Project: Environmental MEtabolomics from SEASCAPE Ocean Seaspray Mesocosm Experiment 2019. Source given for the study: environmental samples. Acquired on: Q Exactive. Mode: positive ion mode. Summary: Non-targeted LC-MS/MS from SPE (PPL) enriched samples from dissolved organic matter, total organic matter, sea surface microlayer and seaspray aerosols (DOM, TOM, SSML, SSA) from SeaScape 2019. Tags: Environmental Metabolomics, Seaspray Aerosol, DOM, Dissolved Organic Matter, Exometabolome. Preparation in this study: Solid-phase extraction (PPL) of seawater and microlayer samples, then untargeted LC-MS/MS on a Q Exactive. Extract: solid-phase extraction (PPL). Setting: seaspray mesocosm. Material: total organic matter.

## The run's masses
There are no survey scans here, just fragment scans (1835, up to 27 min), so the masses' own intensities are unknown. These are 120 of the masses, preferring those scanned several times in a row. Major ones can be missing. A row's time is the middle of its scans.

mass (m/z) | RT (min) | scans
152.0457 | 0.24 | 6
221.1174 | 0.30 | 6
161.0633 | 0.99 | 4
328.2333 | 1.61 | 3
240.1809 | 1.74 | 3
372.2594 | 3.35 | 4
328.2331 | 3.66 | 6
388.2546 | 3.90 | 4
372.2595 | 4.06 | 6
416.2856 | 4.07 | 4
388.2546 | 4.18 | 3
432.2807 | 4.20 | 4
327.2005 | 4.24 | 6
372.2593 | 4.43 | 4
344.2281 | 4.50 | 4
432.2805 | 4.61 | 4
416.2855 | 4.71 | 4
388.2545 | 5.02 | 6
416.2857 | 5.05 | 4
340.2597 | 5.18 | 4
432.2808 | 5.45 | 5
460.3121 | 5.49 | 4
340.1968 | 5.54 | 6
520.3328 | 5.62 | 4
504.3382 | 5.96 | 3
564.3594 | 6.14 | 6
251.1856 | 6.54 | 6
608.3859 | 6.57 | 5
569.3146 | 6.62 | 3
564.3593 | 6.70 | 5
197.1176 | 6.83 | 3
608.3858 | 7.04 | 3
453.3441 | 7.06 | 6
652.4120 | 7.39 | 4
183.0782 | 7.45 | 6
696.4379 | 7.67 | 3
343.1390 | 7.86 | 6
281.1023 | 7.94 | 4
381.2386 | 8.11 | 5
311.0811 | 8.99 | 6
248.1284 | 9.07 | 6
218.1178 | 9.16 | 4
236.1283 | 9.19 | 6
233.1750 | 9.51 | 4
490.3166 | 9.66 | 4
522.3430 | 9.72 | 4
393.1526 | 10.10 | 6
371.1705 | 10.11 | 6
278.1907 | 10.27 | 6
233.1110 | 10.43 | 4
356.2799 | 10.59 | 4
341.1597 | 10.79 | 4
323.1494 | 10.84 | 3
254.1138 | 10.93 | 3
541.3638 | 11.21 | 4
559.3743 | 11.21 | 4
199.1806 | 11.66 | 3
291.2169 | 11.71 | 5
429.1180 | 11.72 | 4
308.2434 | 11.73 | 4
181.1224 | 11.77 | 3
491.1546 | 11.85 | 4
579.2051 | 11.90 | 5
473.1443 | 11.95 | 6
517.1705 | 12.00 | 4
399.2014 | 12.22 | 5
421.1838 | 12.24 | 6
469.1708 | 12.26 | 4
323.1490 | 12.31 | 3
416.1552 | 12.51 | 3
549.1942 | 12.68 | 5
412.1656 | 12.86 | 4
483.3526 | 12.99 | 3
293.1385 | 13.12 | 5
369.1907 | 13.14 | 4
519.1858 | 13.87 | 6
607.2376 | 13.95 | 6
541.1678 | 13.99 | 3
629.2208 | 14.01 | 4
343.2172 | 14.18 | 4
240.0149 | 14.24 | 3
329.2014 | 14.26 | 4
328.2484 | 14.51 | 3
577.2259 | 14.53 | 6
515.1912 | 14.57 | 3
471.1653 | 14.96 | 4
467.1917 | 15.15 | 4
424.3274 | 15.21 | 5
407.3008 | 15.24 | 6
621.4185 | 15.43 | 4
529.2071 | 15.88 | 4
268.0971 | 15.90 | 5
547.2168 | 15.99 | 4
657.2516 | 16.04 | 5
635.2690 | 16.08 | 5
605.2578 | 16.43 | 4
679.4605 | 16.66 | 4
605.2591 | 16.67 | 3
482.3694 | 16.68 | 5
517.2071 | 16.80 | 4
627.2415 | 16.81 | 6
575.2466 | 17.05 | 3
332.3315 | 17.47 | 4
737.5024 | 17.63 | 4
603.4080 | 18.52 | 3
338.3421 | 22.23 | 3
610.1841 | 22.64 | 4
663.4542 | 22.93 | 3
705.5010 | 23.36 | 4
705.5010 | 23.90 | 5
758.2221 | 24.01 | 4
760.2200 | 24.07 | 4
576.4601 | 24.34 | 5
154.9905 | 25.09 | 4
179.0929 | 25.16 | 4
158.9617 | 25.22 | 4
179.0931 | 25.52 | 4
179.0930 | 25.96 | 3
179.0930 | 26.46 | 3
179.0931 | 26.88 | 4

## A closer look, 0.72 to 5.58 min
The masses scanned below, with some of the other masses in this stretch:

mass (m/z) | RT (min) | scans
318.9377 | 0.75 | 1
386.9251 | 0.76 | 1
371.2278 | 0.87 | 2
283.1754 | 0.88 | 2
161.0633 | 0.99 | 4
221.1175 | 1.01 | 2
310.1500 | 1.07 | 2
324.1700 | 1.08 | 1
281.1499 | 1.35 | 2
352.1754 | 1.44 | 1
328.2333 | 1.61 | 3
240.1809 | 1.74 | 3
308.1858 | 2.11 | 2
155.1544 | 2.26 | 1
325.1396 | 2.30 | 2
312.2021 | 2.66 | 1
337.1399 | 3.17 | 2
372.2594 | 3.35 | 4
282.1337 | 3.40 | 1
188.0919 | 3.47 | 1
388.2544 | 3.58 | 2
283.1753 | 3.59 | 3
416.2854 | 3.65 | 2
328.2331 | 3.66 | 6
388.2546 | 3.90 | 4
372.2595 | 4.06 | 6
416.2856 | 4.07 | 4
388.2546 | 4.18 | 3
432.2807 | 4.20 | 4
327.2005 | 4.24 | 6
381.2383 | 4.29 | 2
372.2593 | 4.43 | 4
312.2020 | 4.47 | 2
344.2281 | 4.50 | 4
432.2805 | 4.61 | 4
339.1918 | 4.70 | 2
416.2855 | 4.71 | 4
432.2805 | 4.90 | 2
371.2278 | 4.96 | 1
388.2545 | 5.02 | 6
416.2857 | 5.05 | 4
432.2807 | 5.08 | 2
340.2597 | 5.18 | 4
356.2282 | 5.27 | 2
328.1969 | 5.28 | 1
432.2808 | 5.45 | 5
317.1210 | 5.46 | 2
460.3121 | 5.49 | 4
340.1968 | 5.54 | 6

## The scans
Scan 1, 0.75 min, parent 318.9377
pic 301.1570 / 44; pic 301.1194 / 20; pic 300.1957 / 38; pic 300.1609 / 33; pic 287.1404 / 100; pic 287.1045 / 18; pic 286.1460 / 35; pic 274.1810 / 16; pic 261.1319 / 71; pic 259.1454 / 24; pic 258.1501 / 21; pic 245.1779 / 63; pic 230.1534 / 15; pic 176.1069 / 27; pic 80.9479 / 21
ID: Likely inorganic or metal-containing ion. This scan alone may not settle the call.

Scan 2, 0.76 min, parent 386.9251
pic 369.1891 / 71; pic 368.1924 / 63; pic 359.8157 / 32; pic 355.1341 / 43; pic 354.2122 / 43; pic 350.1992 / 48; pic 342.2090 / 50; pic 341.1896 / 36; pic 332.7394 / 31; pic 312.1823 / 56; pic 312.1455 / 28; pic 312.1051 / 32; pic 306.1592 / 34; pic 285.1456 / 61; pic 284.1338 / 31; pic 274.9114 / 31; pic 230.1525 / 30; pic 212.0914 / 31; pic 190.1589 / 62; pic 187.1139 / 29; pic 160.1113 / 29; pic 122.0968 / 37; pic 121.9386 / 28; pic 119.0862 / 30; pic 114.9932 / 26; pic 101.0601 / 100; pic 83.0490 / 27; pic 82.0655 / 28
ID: Tentative composition C11H13Cl4NaO3P+.

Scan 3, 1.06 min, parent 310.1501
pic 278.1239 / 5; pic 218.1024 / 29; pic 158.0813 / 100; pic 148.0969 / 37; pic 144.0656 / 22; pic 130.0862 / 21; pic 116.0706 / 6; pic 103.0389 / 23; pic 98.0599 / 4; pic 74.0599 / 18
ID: Ion C12H24NO8+, likely [M+H]+ of C12H23NO8; structure open.
Candidates for C12H23NO8 [M+H]+, with the chance of each: 0.07 COC1OC(CC2(CO)NCC(O)C2O)C(O)C(O)C1O; 0.05 COC1OC(CN2CC(O)C(O)C2CO)C(O)C(O)C1O; 0.88 none of these
Annotated peaks: 74.0599 = C3H8NO+; 98.0599 = C5H8NO+; 103.0389 = C4H7O3+; 116.0706 = C5H10NO2+; 130.0862 = C6H12NO2+; 144.0656 = C6H10NO3+; 148.0969 = C6H14NO3+; 158.0813 = C7H12NO3+; 218.1024 = C9H16NO5+ (C3H8O3 lost); 278.1239 = C11H20NO7+ (CH4O lost)

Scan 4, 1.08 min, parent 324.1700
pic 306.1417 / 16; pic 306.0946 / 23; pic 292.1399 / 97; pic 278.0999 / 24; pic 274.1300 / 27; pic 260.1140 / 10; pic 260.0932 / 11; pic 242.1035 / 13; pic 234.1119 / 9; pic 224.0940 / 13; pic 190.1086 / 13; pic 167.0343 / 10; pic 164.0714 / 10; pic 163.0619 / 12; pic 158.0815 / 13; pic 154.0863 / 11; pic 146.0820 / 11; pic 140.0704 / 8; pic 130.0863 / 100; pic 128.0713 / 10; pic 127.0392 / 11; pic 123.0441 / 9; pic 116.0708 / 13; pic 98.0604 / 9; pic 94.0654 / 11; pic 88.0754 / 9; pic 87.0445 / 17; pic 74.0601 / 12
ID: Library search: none. No formula scored well. Fragments with one fitting formula: 158.0815 C7H12NO3+, 154.0863 C8H12NO2+, 140.0704 C7H10NO2+, 130.0863 C6H12NO2+, 123.0441 C7H7O2+, 116.0708 C5H10NO2+, 98.0604 C5H8NO+, 94.0654 C6H8N+, 88.0754 C4H10NO+, 87.0445 C4H7O2+, 74.0601 C3H8NO+.

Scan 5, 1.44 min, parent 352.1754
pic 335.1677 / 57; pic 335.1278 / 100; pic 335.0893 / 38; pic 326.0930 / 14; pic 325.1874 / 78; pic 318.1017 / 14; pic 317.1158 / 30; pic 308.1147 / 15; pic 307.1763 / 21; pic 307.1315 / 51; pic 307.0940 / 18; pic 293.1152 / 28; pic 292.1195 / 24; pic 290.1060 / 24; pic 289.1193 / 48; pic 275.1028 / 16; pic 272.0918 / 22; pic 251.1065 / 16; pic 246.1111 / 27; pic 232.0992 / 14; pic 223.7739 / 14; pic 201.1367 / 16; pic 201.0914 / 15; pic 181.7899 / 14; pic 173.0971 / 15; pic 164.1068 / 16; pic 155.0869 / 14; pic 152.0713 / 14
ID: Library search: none. No formula scored well. Fragments with one fitting formula: 164.1068 C10H14NO+.

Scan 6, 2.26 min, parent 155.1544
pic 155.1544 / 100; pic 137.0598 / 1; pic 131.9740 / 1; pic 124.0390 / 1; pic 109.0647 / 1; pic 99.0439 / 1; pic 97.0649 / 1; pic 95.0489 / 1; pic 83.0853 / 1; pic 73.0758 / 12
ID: Ion formula C9H19N2+; adduct and structure open. Likely class: Organonitrogen compounds.
Annotated peaks: 73.0758 = C3H9N2+ (C6H10 lost); 83.0853 = C6H11+ (C3H8N2 lost); 155.1544 = precursor

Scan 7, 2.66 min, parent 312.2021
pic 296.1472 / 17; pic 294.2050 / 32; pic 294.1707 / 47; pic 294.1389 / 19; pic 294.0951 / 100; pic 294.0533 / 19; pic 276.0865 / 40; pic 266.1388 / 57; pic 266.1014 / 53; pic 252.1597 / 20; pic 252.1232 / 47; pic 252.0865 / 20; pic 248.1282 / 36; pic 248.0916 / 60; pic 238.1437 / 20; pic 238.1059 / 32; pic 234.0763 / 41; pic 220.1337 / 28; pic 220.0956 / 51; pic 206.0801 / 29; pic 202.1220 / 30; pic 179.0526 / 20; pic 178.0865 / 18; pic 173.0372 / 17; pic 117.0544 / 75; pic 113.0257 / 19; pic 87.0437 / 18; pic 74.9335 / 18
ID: Tentative composition C13H30NO7+. The call may need more than this one scan.

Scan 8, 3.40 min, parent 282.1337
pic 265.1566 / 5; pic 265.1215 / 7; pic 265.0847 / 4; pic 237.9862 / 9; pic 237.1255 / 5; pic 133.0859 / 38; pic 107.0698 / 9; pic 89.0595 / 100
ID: Ion formula C14H20NO5+; adduct and structure open.
Annotated peaks: 89.0595 = C4H9O2+; 107.0698 = C4H11O3+; 133.0859 = C6H13O3+

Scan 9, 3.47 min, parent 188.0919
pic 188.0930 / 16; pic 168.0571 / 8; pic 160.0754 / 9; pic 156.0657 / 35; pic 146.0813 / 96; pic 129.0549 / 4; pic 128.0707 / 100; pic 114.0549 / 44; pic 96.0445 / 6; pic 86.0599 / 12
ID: Ion C8H14NO4+, likely [M+H]+ of C8H13NO4; structure open.
Candidates for C8H13NO4 [M+H]+, with the chance of each: 0.09 methyl (2S,4R)-1-acetyl-4-hydroxypyrrolidine-2-carboxylate, COC(=O)C1CC(O)CN1C(C)=O; 0.06 methyl (Z)-2-acetamido-4-methoxybut-2-enoate, COCC=C(NC(C)=O)C(=O)OC; 0.85 none of these
Annotated peaks: 86.0599 = C4H8NO+; 96.0445 = C5H6NO+ (C3H8O3 lost); 114.0549 = C5H8NO2+ (C3H6O2 lost); 128.0707 = C6H10NO2+ (C2H4O2 lost); 129.0549 = C6H9O3+ (C2H5NO lost); 146.0813 = C6H12NO3+ (C2H2O lost); 156.0657 = C7H10NO3+ (CH4O lost); 188.0930 = precursor

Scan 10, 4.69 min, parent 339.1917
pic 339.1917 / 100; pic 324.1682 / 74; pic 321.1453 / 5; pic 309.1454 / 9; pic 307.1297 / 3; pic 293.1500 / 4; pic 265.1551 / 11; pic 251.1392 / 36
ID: Tentative composition C17H27N2O5+.
Annotated peaks: 251.1392 = C13H19N2O3+ (C4H8O2 lost); 265.1551 = C14H21N2O3+ (C3H6O2 lost); 293.1500 = C15H21N2O4+ (C2H6O lost); 309.1454 = C15H21N2O5+ (C2H6 lost); 324.1682 = C16H24N2O5+•; 339.1917 = precursor

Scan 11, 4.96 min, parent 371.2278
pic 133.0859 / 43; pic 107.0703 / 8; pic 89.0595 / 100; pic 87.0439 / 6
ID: [M+H]+ of C16H34O9, probably Octaethylene glycol, OCCOCCOCCOCCOCCOCCOCCOCCO. Likely class: Organooxygen compounds.
Candidates for C16H34O9 [M+H]+, with the chance of each: 0.77 Octaethylene glycol, OCCOCCOCCOCCOCCOCCOCCOCCO; 0.23 none of these
Annotated peaks: 87.0439 = C4H7O2+; 89.0595 = C4H9O2+ (*CCOCCO); 107.0703 = C4H11O3+ (*OCCOCCO); 133.0859 = C6H13O3+ (*CCOCCOCCO)

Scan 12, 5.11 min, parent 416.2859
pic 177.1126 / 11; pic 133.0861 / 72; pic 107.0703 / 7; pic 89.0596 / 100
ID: Ion C18H42NO9+, likely [M+NH4]+ of C18H38O9; structure open. Likely class: Organooxygen compounds.
Candidates for C18H38O9 [M+NH4]+, with the chance of each: 0.41 3,6,9,12,15,18,21,24-octaoxahexacosan-1-ol, CCOCCOCCOCCOCCOCCOCCOCCOCCO; 0.59 none of these
Annotated peaks: 89.0596 = C4H9O2+; 107.0703 = C4H11O3+; 133.0861 = C6H13O3+; 177.1126 = C8H17O4+

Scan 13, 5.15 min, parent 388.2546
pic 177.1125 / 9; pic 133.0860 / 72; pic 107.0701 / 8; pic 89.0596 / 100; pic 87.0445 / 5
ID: Comes out with scan 11, and the two masses fit one molecule, C16H34O9, as [M+H]+ there and [M+NH4]+ here. [M+NH4]+ of C16H34O9, probably Octaethylene glycol, OCCOCCOCCOCCOCCOCCOCCOCCO. Likely class: Organooxygen compounds.
Candidates for C16H34O9 [M+NH4]+, with the chance of each: 0.90 Octaethylene glycol, OCCOCCOCCOCCOCCOCCOCCOCCO; 0.10 none of these
Annotated peaks: 87.0445 = C4H7O2+; 89.0596 = C4H9O2+ (*CCOCCO); 107.0701 = C4H11O3+ (*OCCOCCO); 133.0860 = C6H13O3+ (*CCOCCOCCO); 177.1125 = C8H17O4+ (*CCOCCOCCOCCO)

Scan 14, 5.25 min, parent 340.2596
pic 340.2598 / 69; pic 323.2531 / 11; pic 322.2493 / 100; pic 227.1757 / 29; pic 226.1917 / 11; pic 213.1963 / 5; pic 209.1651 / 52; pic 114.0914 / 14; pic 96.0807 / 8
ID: [M+H]+ of C18H33N3O3, probably O=C1CCCCCNC(=O)CCCCCNC(=O)CCCCCN1. Likely class: Lactams.
Candidates for C18H33N3O3 [M+H]+, with the chance of each: 0.75 O=C1CCCCCNC(=O)CCCCCNC(=O)CCCCCN1; 0.25 none of these
Annotated peaks: 96.0807 = C6H10N+; 114.0914 = C6H12NO+; 209.1651 = C12H21N2O+; 213.1963 = C12H25N2O+; 226.1917 = C12H24N3O+; 227.1757 = C12H23N2O2+; 322.2493 = C18H32N3O2+ (H2O lost); 340.2598 = precursor

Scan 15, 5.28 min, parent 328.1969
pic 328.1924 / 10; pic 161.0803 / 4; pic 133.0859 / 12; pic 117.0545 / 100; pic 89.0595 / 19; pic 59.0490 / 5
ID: [M+NH4]+ of C13H26O8, probably COC(=O)COCCOCCOCCOCCOCCO. Likely class: Carboxylic acids and derivatives.
Candidates for C13H26O8 [M+NH4]+, with the chance of each: 0.72 COC(=O)COCCOCCOCCOCCOCCO; 0.28 none of these
Annotated peaks: 59.0490 = C3H7O+; 89.0595 = C4H9O2+ (*CCOCCO); 117.0545 = C5H9O3+; 133.0859 = C6H13O3+ (*CCOCCOCCO); 161.0803 = C7H13O4+

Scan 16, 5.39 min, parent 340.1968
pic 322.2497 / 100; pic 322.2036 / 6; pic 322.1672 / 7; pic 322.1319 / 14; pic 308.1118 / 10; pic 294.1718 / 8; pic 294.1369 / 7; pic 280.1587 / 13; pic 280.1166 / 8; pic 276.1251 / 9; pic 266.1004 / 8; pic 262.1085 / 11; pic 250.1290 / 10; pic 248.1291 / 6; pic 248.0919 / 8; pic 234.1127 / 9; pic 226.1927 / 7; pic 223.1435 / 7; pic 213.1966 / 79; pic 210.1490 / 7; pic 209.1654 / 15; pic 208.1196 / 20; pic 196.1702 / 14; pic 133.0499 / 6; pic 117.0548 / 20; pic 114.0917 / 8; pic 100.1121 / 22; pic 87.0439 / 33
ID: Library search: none. No formula scored well. Fragments with one fitting formula: 133.0499 C5H9O4+, 117.0548 C5H9O3+, 114.0917 C6H12NO+, 100.1121 C6H14N+, 87.0439 C4H7O2+.

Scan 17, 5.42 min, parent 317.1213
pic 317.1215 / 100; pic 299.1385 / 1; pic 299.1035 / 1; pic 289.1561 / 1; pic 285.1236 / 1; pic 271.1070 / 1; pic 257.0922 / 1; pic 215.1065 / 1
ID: Likely calcium adduct ion: CaC12H25N2O3S+.

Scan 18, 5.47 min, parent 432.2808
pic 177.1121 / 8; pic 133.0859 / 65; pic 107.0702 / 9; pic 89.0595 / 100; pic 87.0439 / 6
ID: [M+NH4]+ of C18H38O10, probably Nonaethylene glycol, OCCOCCOCCOCCOCCOCCOCCOCCOCCO. Likely class: Organooxygen compounds.
Candidates for C18H38O10 [M+NH4]+, with the chance of each: 0.86 Nonaethylene glycol, OCCOCCOCCOCCOCCOCCOCCOCCOCCO; 0.14 none of these
Annotated peaks: 87.0439 = C4H7O2+; 89.0595 = C4H9O2+ (*CCOCCO); 107.0702 = C4H11O3+ (*OCCOCCO); 133.0859 = C6H13O3+ (*CCOCCOCCO); 177.1121 = C8H17O4+ (*CCOCCOCCOCCO)

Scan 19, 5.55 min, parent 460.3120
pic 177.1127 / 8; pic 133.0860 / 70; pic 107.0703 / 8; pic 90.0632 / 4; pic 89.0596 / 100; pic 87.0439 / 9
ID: Tentatively PEG-10EO, CCOCCOCCOCCOCCOCCOCCOCCOCCOCCO (C20H42O10, [M+NH4]+). Likely class: Organooxygen compounds.
Candidates for C20H42O10 [M+NH4]+, with the chance of each: 0.51 PEG-10EO, CCOCCOCCOCCOCCOCCOCCOCCOCCOCCO; 0.49 none of these
Annotated peaks: 87.0439 = C4H7O2+; 89.0596 = C4H9O2+; 107.0703 = C4H11O3+; 133.0860 = C6H13O3+; 177.1127 = C8H17O4+

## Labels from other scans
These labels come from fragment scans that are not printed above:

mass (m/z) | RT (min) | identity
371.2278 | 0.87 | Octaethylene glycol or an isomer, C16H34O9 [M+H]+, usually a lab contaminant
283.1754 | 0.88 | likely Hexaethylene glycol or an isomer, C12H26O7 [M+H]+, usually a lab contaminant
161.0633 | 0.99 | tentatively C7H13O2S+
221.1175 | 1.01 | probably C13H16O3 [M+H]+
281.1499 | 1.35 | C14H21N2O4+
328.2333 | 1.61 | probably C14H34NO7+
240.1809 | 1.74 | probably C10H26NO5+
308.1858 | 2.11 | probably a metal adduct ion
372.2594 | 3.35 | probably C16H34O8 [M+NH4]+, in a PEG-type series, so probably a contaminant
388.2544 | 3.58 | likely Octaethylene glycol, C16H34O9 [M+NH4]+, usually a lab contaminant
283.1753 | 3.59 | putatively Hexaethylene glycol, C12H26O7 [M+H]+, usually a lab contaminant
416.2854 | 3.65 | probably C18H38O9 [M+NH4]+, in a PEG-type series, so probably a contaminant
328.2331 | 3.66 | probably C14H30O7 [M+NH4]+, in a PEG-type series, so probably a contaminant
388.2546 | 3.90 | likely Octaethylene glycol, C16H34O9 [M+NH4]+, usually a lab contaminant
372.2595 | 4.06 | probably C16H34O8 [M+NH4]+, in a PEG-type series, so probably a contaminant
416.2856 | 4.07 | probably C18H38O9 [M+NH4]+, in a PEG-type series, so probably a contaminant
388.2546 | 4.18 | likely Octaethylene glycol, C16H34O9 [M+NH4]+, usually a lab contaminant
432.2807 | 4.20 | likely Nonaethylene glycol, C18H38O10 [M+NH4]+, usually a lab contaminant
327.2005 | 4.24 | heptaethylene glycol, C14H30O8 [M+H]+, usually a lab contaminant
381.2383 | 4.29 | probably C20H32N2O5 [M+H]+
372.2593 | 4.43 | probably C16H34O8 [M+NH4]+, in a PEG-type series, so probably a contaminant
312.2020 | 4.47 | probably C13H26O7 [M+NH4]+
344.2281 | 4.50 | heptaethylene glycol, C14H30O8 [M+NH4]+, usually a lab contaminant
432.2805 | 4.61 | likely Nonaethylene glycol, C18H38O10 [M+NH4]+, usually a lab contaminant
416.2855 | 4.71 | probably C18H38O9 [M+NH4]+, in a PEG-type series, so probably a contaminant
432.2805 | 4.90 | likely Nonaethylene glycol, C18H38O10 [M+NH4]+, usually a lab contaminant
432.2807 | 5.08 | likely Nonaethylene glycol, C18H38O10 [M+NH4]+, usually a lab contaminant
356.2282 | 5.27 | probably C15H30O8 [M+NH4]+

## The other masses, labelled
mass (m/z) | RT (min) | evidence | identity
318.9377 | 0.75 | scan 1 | probably an inorganic or metal-containing ion
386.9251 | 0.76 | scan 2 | tentatively C11H13Cl4NaO3P+
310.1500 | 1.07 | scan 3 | probably C12H23NO8 [M+H]+
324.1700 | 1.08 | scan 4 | unassigned
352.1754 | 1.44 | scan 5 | unassigned
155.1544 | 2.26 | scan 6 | C9H19N2+
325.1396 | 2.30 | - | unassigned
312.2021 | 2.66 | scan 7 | tentatively C13H30NO7+
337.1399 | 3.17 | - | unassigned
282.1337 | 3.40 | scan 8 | C14H20NO5+
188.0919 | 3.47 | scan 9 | probably C8H13NO4 [M+H]+
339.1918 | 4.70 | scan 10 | tentatively C17H27N2O5+
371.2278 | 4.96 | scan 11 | likely Octaethylene glycol, C16H34O9 [M+H]+, usually a lab contaminant
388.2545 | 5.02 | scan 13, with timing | probably [M+NH4]+ of the molecule that gives 371.2278 (likely Octaethylene glycol), usually a lab contaminant
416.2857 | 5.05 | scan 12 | probably C18H38O9 [M+NH4]+, in a PEG-type series, so probably a contaminant
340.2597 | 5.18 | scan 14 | likely O=C1CCCCCNC(=O)CCCCCNC(=O)CCCCCN1, C18H33N3O3 [M+H]+, usually a lab contaminant
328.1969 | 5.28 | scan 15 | likely COC(=O)COCCOCCOCCOCCOCCO, C13H26O8 [M+NH4]+, usually a lab contaminant
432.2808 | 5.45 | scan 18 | likely Nonaethylene glycol, C18H38O10 [M+NH4]+, usually a lab contaminant
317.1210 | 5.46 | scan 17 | probably a calcium adduct ion
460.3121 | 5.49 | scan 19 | tentatively PEG-10EO, C20H42O10 [M+NH4]+, usually a lab contaminant
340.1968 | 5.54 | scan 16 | unassigned

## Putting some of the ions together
- At 4.96 min, 2 masses probably come from one molecule, likely Octaethylene glycol (C16H34O9), usually a lab contaminant: 371.2278 [M+H]+ and 388.2545 [M+NH4]+.